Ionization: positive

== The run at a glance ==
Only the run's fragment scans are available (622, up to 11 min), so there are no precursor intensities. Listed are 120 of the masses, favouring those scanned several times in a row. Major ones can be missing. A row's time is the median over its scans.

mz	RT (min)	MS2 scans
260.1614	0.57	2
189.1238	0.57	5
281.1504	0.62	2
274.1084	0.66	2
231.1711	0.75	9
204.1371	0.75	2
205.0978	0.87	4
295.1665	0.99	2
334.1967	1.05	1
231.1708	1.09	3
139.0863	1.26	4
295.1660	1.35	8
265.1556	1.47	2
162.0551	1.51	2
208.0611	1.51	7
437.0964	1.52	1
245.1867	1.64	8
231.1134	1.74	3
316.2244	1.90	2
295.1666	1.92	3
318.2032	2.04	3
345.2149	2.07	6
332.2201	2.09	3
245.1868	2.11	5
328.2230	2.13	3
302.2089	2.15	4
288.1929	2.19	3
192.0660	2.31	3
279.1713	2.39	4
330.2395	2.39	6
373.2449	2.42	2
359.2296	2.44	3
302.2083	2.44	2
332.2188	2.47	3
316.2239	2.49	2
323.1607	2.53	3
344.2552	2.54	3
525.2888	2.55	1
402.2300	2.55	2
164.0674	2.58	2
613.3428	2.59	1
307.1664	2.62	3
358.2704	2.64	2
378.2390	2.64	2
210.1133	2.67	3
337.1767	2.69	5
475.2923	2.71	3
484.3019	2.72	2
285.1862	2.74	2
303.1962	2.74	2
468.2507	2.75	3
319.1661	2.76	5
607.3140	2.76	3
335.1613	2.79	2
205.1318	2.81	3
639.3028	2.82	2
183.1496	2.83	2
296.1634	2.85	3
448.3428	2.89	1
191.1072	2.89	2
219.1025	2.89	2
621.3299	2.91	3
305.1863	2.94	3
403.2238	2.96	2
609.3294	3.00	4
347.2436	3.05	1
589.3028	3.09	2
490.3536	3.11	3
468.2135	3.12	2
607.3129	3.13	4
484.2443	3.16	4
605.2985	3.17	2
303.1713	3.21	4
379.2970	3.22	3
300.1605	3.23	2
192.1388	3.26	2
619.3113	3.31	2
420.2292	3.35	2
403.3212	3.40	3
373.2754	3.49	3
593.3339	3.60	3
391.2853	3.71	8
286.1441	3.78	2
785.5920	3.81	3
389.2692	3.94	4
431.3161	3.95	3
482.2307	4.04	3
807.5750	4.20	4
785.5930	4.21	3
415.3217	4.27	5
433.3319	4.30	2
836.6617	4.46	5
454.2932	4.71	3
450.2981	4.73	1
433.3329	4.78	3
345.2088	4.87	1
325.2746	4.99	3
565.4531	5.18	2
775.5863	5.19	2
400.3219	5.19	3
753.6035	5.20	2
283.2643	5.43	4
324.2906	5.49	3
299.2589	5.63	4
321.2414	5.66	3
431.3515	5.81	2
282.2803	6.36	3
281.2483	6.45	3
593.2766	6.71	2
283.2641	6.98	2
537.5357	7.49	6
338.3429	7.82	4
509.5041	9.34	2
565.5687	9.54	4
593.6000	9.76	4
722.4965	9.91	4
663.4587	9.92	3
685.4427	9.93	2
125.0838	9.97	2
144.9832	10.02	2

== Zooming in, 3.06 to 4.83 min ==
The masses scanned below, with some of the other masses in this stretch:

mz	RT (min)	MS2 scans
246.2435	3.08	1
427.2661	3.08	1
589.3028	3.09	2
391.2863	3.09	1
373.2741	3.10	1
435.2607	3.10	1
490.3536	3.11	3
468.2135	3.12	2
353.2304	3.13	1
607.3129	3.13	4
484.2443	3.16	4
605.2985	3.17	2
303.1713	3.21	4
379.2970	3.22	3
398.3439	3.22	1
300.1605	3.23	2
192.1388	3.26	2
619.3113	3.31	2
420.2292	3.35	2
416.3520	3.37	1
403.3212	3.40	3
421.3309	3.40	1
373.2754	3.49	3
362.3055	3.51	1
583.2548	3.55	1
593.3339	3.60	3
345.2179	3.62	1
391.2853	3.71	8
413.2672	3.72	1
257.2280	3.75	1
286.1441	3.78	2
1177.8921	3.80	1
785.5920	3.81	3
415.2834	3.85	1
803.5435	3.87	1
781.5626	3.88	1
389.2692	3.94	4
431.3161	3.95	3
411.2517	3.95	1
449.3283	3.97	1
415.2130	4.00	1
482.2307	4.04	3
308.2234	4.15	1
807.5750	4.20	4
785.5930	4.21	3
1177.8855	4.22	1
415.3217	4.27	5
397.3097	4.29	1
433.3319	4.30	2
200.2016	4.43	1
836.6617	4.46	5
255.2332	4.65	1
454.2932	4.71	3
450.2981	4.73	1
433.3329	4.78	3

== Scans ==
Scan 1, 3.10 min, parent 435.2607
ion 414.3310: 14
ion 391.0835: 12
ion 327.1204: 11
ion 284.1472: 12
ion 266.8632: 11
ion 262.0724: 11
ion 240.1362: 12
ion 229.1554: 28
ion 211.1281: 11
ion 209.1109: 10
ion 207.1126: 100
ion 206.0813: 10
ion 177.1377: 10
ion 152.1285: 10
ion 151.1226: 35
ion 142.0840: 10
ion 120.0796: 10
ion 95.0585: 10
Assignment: Ion formula probably C22H35N4O5+. Confidence 0.53.
Annotated peaks: 262.0724 = C13H12NO5+ loss of C9H23N3; 229.1554 = C11H21N2O3+; 211.1281 = C7H19N2O5+; 207.1126 = C11H15N2O2+; 206.0813 = C11H12NO3+; 177.1377 = C11H17N2+; 151.1226 = C9H15N2+; 120.0796 = C8H10N+

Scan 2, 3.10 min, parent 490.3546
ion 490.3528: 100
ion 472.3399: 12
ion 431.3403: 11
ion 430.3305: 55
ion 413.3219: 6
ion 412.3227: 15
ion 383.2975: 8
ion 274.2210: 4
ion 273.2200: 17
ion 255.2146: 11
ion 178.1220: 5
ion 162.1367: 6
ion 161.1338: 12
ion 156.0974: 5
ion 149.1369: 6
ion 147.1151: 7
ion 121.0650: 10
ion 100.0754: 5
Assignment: Ion C29H48NO5+, likely [M+H]+ of C29H47NO5; structure open. Confidence 0.91. Class: Steroids and steroid derivatives.
Possible structures for C29H47NO5 [M+H]+ (probability): CC(=O)OC1CC(CO)CNC12OC1CC3C4CCC5CC(O)CCC5(C)C4CCC3(C)C1C2C (in silico): 0.15; CC(=O)OC1CCC2(C)C(CCC3C2CCC2(C)C3CC3OC4(NCC(CO)CC4O)C(C)C32)C1 (in silico): 0.03; something else: 0.82
Annotated peaks: 490.3528 = C29H48NO5+ (precursor); 472.3399 = C29H46NO4+ loss of H2O; 431.3403 = C27H45NO3+•; 430.3305 = C27H44NO3+ loss of C2H4O2; 412.3227 = C27H42NO2+ loss of C2H6O3; 273.2200 = C19H29O+; 178.1220 = C11H16NO+; 121.0650 = C8H9O+; 100.0754 = C5H10NO+

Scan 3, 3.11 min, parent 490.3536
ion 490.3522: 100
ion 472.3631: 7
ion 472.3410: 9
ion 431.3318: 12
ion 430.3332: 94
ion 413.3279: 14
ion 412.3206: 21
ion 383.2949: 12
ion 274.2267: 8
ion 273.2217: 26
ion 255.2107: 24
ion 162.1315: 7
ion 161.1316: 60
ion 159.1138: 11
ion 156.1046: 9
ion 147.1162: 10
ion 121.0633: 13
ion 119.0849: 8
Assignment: Ion C29H48NO5+, likely [M+H]+ of C29H47NO5; structure open. Confidence 0.90. Class: Steroids and steroid derivatives.
Possible structures for C29H47NO5 [M+H]+ (probability): CC(=O)OC1CC(CO)CNC12OC1CC3C4CCC5CC(O)CCC5(C)C4CCC3(C)C1C2C (in silico): 0.15; CC(=O)OC1CCC2(C)C(CCC3C2CCC2(C)C3CC3OC4(NCC(CO)CC4O)C(C)C32)C1 (in silico): 0.03; something else: 0.82
Annotated peaks: 490.3522 = C29H48NO5+ (precursor); 472.3410 = C29H46NO4+ loss of H2O; 430.3332 = C27H44NO3+ loss of C2H4O2; 412.3206 = C27H42NO2+ loss of C2H6O3; 383.2949 = C26H39O2+ loss of C3H9NO3; 273.2217 = C19H29O+; 255.2107 = C19H27+; 161.1316 = C12H17+; 147.1162 = C11H15+; 119.0849 = C9H11+

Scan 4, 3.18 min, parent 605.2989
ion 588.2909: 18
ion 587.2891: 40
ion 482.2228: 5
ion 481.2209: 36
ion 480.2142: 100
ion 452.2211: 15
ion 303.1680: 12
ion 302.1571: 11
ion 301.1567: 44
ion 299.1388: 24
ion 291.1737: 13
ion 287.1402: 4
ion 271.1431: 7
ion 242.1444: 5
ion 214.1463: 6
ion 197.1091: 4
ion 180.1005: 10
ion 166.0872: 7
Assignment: Ion C33H41N4O7+, likely [M+H]+ of C33H40N4O7; structure open. Confidence 0.93. Class: Tetrapyrroles and derivatives.
Annotated peaks: 587.2891 = C33H39N4O6+ loss of H2O; 481.2209 = C28H33O7+ loss of C5H8N4; 452.2211 = C30H30NO3+ loss of C3H11N3O4; 299.1388 = C17H19N2O3+; 291.1737 = C21H23O+; 287.1402 = C16H19N2O3+; 271.1431 = C16H19N2O2+; 166.0872 = C9H12NO2+

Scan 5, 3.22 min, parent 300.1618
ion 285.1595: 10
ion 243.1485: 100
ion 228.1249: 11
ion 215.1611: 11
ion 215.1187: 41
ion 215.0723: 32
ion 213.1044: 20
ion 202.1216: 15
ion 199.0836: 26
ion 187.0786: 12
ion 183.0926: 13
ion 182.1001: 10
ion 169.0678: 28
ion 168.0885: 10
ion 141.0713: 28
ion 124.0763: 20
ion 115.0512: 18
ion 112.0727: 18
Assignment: Ion formula probably C18H22NO3+. A better scan would help confirm this. Some main peaks are unassigned, so the spectrum may be mixed.

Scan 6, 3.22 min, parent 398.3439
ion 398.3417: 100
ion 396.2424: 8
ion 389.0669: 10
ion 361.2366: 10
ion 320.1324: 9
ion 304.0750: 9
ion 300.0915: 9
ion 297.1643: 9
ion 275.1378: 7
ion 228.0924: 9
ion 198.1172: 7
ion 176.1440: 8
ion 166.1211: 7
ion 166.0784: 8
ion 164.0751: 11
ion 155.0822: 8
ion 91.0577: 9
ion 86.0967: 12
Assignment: Ion formula probably C27H44NO+. A better scan would help confirm this.

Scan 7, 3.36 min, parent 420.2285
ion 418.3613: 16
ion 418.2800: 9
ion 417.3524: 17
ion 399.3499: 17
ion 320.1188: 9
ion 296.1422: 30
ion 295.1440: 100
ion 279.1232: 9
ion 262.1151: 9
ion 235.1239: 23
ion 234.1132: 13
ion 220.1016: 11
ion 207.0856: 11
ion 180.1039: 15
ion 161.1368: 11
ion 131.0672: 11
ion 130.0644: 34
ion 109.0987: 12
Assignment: Ion formula probably C25H30N3O3+. Confidence 0.53.
Annotated peaks: 296.1422 = C22H18N+; 295.1440 = C18H19N2O2+ loss of C7H11NO; 235.1239 = C16H15N2+ loss of C9H15NO3; 234.1132 = C13H16NO3+ loss of C12H14N2; 130.0644 = C9H8N+

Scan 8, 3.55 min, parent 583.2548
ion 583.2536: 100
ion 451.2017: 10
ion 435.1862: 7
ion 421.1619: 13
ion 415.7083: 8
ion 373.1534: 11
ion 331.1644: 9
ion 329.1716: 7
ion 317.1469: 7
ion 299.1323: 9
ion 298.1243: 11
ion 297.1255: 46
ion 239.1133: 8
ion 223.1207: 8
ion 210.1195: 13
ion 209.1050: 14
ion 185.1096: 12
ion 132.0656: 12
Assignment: Ion C33H35N4O6+, likely [M+H]+ of C33H34N4O6; structure open. Confidence 0.81.
Possible structures for C33H34N4O6 [M+H]+ (probability): C=Cc1c(C=C2NC(=O)C(CCC(=O)O)=C2C)[nH]c(C=c2[nH]c(=CC3=NC(=O)C(CCC(=O)O)=C3C)c(C)c2C=C)c1C: 0.08; C=C=c1c(C)c(O)[nH]c1=C=c1[nH]c(=Cc2[nH]c(C=c3[nH]c(O)c(C)c3=C=C)c(C)c2CCC(=O)O)c(CCC(=O)O)c1C: 0.04; C=Cc1c(O)[nH]c(=C=c2[nH]c(=Cc3[nH]c(C=c4[nH]c(O)c(C=C)c4=C)c(C)c3CCC(=O)O)c(CCC(=O)O)c2C)c1=C: 0.04; something else: 0.84
Annotated peaks: 583.2536 = C33H35N4O6+ (precursor); 451.2017 = C29H27N2O3+ loss of C4H8N2O3; 435.1862 = C32H23N2+; 421.1619 = C25H25O6+ loss of C8H10N4; 373.1534 = C23H21N2O3+; 331.1644 = C18H23N2O4+; 329.1716 = C15H25N2O6+; 317.1469 = C12H21N4O6+; 298.1243 = C21H16NO+; 239.1133 = C10H15N4O3+; 223.1207 = C12H17NO3+•; 209.1050 = C11H15NO3+•; 132.0656 = C5H10NO3+

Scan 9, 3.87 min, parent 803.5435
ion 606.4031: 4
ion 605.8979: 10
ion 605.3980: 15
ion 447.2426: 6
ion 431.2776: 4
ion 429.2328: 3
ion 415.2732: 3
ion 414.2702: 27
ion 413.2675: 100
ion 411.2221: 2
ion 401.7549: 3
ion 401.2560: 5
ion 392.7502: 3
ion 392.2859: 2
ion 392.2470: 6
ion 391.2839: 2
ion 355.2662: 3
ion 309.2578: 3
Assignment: Ion formula C48H76NaO8+; adduct and structure open. A better scan would help confirm this. Confidence 0.94.
Annotated peaks: 605.3980 = C33H58NaO8+ loss of C15H18

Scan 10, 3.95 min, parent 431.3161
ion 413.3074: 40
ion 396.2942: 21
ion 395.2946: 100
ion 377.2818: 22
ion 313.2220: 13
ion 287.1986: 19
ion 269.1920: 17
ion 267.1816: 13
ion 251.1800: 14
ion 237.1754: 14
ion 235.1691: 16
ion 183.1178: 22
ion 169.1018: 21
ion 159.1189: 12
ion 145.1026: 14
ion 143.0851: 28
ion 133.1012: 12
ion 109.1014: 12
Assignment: Ion formula C27H43O4+; adduct and structure open. Confidence 0.98.
Possible structures for C27H42O4 [M+H]+ (probability): Cryptogenin, CC(CO)CCC(=O)C(C)C1C(=O)CC2C3CC=C4CC(O)CCC4(C)C3CCC21C: 0.06; CC1=C(CCC(C)CO)OC2CC3C4CCC5CC(O)CCC5(C)C4CC(=O)C3(C)C12: 0.04; something else: 0.90
Annotated peaks: 413.3074 = C27H41O3+ loss of H2O; 395.2946 = C27H39O2+ loss of 2 H2O; 377.2818 = C27H37O+ loss of 3 H2O; 287.1986 = C19H27O2+ loss of C8H16O2; 235.1691 = C15H23O2+ loss of C12H20O2; 183.1178 = C14H15+; 169.1018 = C13H13+; 143.0851 = C11H11+; 133.1012 = C10H13+; 109.1014 = C8H13+

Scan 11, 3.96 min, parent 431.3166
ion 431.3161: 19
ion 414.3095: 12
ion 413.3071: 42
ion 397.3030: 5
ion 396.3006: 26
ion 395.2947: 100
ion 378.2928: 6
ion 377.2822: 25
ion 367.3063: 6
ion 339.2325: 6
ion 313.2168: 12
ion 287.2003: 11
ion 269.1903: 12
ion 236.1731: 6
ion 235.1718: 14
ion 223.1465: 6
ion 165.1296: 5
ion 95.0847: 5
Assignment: Ion formula C27H43O4+; adduct and structure open. Confidence 1.00. Class: Steroids and steroid derivatives.
Annotated peaks: 431.3161 = C27H43O4+ (precursor); 413.3071 = C27H41O3+ loss of H2O; 395.2947 = C27H39O2+ loss of 2 H2O; 377.2822 = C27H37O+ loss of 3 H2O; 313.2168 = C21H29O2+ loss of C6H14O2; 287.2003 = C19H27O2+ loss of C8H16O2; 269.1903 = C19H25O+ loss of C8H18O3; 223.1465 = C17H19+; 95.0847 = C7H11+

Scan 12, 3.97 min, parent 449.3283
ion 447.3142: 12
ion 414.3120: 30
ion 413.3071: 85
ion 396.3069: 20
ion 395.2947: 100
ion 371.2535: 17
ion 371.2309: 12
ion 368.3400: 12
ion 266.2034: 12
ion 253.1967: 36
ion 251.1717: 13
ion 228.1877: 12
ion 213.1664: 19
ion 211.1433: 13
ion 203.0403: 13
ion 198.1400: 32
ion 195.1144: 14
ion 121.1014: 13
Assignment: Ion formula C27H45O5+; adduct and structure open. A better scan would help confirm this. Confidence 0.97.
Annotated peaks: 413.3071 = C27H41O3+ loss of 2 H2O; 395.2947 = C27H39O2+ loss of 3 H2O; 228.1877 = C17H24+•; 198.1400 = C15H18+•; 121.1014 = C9H13+

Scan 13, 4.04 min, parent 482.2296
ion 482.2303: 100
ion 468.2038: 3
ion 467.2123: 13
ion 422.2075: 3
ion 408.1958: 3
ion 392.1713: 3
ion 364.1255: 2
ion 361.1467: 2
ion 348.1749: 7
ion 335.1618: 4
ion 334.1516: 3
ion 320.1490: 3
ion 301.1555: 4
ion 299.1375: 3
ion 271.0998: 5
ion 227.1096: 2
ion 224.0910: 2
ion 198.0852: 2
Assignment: Losses from the precursor: C2H4O2 to 422.2075.

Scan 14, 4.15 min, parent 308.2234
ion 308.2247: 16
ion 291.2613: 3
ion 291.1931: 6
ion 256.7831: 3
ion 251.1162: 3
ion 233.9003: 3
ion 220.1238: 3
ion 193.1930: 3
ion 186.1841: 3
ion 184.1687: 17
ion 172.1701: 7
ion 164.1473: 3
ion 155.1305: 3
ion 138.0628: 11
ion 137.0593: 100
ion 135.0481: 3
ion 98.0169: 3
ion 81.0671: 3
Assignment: Tentatively Dihydrocapsaicin, COc1cc(CNC(=O)CCCCCCC(C)C)ccc1O (C18H29NO3, [M+H]+). Confidence 0.56. Class: Phenols.
Possible structures for C18H29NO3 [M+H]+ (probability): Dihydrocapsaicin, COc1cc(CNC(=O)CCCCCCC(C)C)ccc1O: 0.56; n-vanillyldecanamide, CCCCCCCCCC(=O)NCc1ccc(O)c(OC)c1: 0.16; N-[(4-hydroxy-3-methoxyphenyl)methyl]-7-methylnonanamide, CCC(C)CCCCCC(=O)NCc1ccc(O)c(OC)c1: 0.04; something else: 0.24
Annotated peaks: 308.2247 = C18H30NO3+ (precursor); 291.1931 = C18H27O3+ loss of NH3; 184.1687 = C11H22NO+ loss of C7H8O2; 172.1701 = C10H22NO+ loss of C8H8O2; 137.0593 = C8H9O2+ loss of C10H21NO

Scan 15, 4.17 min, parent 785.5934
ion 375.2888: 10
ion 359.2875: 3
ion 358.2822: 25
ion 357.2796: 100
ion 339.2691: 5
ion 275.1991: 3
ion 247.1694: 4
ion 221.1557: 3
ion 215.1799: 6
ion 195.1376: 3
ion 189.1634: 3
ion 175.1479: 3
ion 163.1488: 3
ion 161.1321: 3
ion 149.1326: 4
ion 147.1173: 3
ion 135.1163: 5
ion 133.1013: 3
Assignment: Ion formula C48H81O8+; adduct and structure open. Confidence 1.00. Class: Steroids and steroid derivatives.
Annotated peaks: 375.2888 = C24H39O3+; 357.2796 = C24H37O2+; 339.2691 = C24H35O+; 247.1694 = C16H23O2+; 215.1799 = C16H23+; 135.1163 = C10H15+

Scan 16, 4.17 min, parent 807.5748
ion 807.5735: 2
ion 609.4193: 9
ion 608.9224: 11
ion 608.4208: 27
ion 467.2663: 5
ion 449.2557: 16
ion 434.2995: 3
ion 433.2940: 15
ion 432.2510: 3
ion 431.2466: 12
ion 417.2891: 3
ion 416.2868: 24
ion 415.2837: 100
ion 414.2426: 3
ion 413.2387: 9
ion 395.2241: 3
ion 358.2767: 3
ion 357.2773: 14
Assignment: Ion formula C48H80NaO8+; adduct and structure open. Confidence 1.00. Class: Steroids and steroid derivatives.
Annotated peaks: 807.5735 = C48H80NaO8+ (precursor); 467.2663 = C25H39O8+; 449.2557 = C25H37O7+

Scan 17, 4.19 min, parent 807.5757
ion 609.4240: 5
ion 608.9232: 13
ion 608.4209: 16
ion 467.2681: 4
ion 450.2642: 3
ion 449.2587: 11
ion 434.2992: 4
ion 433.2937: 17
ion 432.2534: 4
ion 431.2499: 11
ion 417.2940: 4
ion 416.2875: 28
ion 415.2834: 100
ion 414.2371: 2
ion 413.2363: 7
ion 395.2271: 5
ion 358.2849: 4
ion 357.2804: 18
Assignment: Ion formula C48H80NaO8+; adduct and structure open. Confidence 1.00. Class: Steroids and steroid derivatives.
Annotated peaks: 357.2804 = C24H37O2+

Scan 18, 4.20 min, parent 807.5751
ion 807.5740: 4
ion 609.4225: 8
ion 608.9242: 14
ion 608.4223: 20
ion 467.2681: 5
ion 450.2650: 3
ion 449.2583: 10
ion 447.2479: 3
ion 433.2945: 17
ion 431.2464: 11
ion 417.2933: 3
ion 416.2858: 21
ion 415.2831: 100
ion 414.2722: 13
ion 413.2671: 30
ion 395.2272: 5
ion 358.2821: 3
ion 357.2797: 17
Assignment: Ion formula C48H80NaO8+; adduct and structure open. Confidence 1.00. Class: Steroids and steroid derivatives.
Annotated peaks: 807.5740 = C48H80NaO8+ (precursor); 357.2797 = C24H37O2+

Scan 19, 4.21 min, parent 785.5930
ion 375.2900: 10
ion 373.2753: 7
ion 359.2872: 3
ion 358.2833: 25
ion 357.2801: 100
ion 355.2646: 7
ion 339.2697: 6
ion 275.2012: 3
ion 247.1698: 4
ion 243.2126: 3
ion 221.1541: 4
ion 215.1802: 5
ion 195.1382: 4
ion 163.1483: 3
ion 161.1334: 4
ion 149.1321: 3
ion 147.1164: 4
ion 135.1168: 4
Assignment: Ion formula C48H81O8+; adduct and structure open. Confidence 1.00. Class: Steroids and steroid derivatives.
Annotated peaks: 375.2900 = C24H39O3+; 373.2753 = C24H37O3+; 357.2801 = C24H37O2+; 355.2646 = C24H35O2+; 339.2697 = C24H35O+; 247.1698 = C16H23O2+; 215.1802 = C16H23+; 135.1168 = C10H15+

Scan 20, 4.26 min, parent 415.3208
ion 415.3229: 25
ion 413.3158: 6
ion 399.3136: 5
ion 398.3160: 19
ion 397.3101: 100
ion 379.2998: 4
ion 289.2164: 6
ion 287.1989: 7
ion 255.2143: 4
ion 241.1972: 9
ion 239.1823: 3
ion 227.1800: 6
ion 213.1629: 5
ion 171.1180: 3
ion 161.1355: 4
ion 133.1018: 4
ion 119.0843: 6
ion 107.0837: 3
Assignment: Ion formula C27H43O3+; adduct and structure open. Confidence 1.00. Class: Steroids and steroid derivatives.
Annotated peaks: 397.3101 = C27H41O2+ loss of H2O; 289.2164 = C19H29O2+ loss of C8H14O; 287.1989 = C19H27O2+ loss of C8H16O; 227.1800 = C17H23+ loss of C10H20O3; 213.1629 = C16H21+; 133.1018 = C10H13+; 119.0843 = C9H11+

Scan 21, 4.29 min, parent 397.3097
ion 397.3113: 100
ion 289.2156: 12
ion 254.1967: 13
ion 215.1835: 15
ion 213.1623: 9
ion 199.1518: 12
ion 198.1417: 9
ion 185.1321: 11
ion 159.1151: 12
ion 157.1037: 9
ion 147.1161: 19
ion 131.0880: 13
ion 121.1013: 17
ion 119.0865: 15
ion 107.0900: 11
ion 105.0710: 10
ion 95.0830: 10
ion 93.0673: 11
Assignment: Ion formula probably C27H41O2+.

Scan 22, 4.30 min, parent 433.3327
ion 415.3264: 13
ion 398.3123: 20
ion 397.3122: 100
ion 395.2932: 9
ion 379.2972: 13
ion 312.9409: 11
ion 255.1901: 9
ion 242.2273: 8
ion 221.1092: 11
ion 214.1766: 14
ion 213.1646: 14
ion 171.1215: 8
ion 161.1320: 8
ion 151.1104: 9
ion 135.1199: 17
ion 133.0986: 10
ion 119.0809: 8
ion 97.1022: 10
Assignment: Ion formula C27H45O4+; adduct and structure open. Confidence 0.97. Class: Steroids and steroid derivatives.
Annotated peaks: 397.3122 = C27H41O2+ loss of 2 H2O; 379.2972 = C27H39O+ loss of 3 H2O; 213.1646 = C16H21+; 161.1320 = C12H17+; 97.1022 = C7H13+

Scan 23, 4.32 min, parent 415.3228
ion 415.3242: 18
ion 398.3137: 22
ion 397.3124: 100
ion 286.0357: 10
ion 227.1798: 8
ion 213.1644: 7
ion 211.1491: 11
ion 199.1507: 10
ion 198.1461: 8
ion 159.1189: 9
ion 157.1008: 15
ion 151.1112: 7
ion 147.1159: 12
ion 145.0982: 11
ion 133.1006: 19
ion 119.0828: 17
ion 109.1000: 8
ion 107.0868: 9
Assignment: Ion formula C27H43O3+; adduct and structure open. Confidence 0.95. Class: Steroids and steroid derivatives.
Annotated peaks: 415.3242 = C27H43O3+ (precursor); 397.3124 = C27H41O2+ loss of H2O; 227.1798 = C17H23+ loss of C10H20O3; 213.1644 = C16H21+; 211.1491 = C16H19+; 157.1008 = C12H13+; 151.1112 = C10H15O+; 147.1159 = C11H15+; 133.1006 = C10H13+; 109.1000 = C8H13+

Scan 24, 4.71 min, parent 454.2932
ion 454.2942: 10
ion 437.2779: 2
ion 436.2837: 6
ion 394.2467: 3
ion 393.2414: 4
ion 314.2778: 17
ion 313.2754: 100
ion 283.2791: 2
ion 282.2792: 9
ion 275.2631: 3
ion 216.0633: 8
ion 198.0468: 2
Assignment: lysophosphatidylethanolamine; LPE 16:0; C21H44NO7P; [M+H]+.
Annotated peaks: 454.2942 = C21H45NO7P+ (precursor); 436.2837 = C21H43NO6P+ loss of H2O; 393.2414 = C19H38O6P+ loss of C2H7NO; 313.2754 = C19H37O3+ loss of C2H8NO4P; 282.2792 = C18H36NO+ loss of C3H9O6P; 216.0633 = C5H15NO6P+

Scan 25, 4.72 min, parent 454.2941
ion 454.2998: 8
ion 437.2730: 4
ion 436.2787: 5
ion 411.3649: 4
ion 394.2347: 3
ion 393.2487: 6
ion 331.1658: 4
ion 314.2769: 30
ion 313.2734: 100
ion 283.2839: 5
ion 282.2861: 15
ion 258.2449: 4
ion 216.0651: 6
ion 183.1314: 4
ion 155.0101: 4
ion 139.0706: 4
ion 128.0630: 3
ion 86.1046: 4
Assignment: [M+H]+ of LPE 16:0, C21H44NO7P (rule-based lipid annotation).
Annotated peaks: 436.2787 = C21H43NO6P+ loss of H2O; 313.2734 = C19H37O3+ loss of C2H8NO4P; 155.0101 = C3H8O5P+

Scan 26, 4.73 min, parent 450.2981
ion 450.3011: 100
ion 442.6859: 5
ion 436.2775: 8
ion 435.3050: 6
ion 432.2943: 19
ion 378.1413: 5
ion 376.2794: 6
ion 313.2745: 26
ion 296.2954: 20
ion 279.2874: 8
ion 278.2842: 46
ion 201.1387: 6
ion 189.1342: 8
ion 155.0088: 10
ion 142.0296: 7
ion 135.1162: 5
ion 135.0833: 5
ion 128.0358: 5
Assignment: Fragments with one fitting formula: 135.1162 C10H15+.

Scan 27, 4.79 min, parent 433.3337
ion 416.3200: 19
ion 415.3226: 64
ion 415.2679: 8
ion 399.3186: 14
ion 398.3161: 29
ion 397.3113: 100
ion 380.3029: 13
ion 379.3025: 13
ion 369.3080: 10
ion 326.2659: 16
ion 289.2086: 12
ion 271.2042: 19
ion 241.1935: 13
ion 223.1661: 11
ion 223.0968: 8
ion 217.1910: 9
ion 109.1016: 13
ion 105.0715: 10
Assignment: Ion formula probably C27H45O4+. Confidence 0.55.
Annotated peaks: 415.3226 = C27H43O3+ loss of H2O; 397.3113 = C27H41O2+ loss of 2 H2O; 271.2042 = C19H27O+ loss of C8H18O3; 241.1935 = C18H25+ loss of C9H20O4; 223.0968 = C12H15O4+; 109.1016 = C8H13+

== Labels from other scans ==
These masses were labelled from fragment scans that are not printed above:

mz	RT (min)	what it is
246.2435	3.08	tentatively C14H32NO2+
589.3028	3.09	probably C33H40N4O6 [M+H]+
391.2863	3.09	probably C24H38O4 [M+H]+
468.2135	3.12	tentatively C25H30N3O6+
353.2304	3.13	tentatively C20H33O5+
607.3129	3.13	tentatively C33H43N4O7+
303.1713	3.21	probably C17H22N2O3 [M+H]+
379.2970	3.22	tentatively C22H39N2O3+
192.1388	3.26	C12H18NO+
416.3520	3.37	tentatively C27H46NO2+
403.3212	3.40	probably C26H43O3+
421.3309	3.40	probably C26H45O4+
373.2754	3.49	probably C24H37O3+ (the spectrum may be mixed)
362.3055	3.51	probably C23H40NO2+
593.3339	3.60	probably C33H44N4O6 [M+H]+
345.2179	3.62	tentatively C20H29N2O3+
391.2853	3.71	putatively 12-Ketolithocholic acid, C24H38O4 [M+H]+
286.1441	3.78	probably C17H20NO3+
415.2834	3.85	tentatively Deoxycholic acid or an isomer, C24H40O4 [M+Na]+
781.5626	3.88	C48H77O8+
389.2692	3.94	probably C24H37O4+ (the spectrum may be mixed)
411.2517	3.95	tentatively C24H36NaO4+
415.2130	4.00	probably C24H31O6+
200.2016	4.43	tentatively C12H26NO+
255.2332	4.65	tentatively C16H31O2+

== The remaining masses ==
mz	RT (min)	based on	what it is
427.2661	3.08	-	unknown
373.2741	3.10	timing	probably [M+H-H2O]+ of the molecule that gives 391.2863 (C24H38O4)
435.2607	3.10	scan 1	tentatively C22H35N4O5+
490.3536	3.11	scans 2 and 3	probably C29H47NO5 [M+H]+
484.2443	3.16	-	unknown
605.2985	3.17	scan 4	probably C33H40N4O7 [M+H]+
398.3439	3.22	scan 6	tentatively C27H44NO+
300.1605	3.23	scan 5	tentatively C18H22NO3+ (the spectrum may be mixed)
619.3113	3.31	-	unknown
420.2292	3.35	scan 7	tentatively C25H30N3O3+
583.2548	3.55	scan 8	probably C33H34N4O6 [M+H]+
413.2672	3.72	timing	probably [M+Na]+ of the molecule that gives 391.2853 (putatively 12-Ketolithocholic acid)
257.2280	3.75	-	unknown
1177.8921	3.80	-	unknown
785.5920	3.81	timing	probably [2M+H]+ of the molecule that gives 415.2834 (tentatively Deoxycholic acid or an isomer)
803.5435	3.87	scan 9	probably C48H76NaO8+
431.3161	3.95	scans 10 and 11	C27H43O4+
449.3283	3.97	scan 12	probably C27H45O5+
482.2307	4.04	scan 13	unknown
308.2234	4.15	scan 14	tentatively Dihydrocapsaicin, C18H29NO3 [M+H]+
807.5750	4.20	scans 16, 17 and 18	C48H80NaO8+
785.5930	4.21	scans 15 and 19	C48H81O8+
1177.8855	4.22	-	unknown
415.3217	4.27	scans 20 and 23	C27H43O3+
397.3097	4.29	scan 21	tentatively C27H41O2+
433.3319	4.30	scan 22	C27H45O4+
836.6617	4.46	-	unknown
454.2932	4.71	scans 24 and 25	LPE 16:0, C21H44NO7P [M+H]+
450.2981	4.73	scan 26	unknown
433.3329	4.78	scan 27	tentatively C27H45O4+

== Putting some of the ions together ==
- At 3.09 min, 2 masses probably come from one molecule, C24H38O4: 391.2863 [M+H]+ and 373.2741 [M+H-H2O]+.
- At 3.71 min, 2 masses probably come from one molecule, putatively 12-Ketolithocholic acid (C24H38O4): 391.2853 [M+H]+ and 413.2672 [M+Na]+.
- At 3.85 min, 2 masses probably come from one molecule, tentatively Deoxycholic acid or an isomer (C24H40O4): 415.2834 [M+Na]+ and 785.5920 [2M+H]+.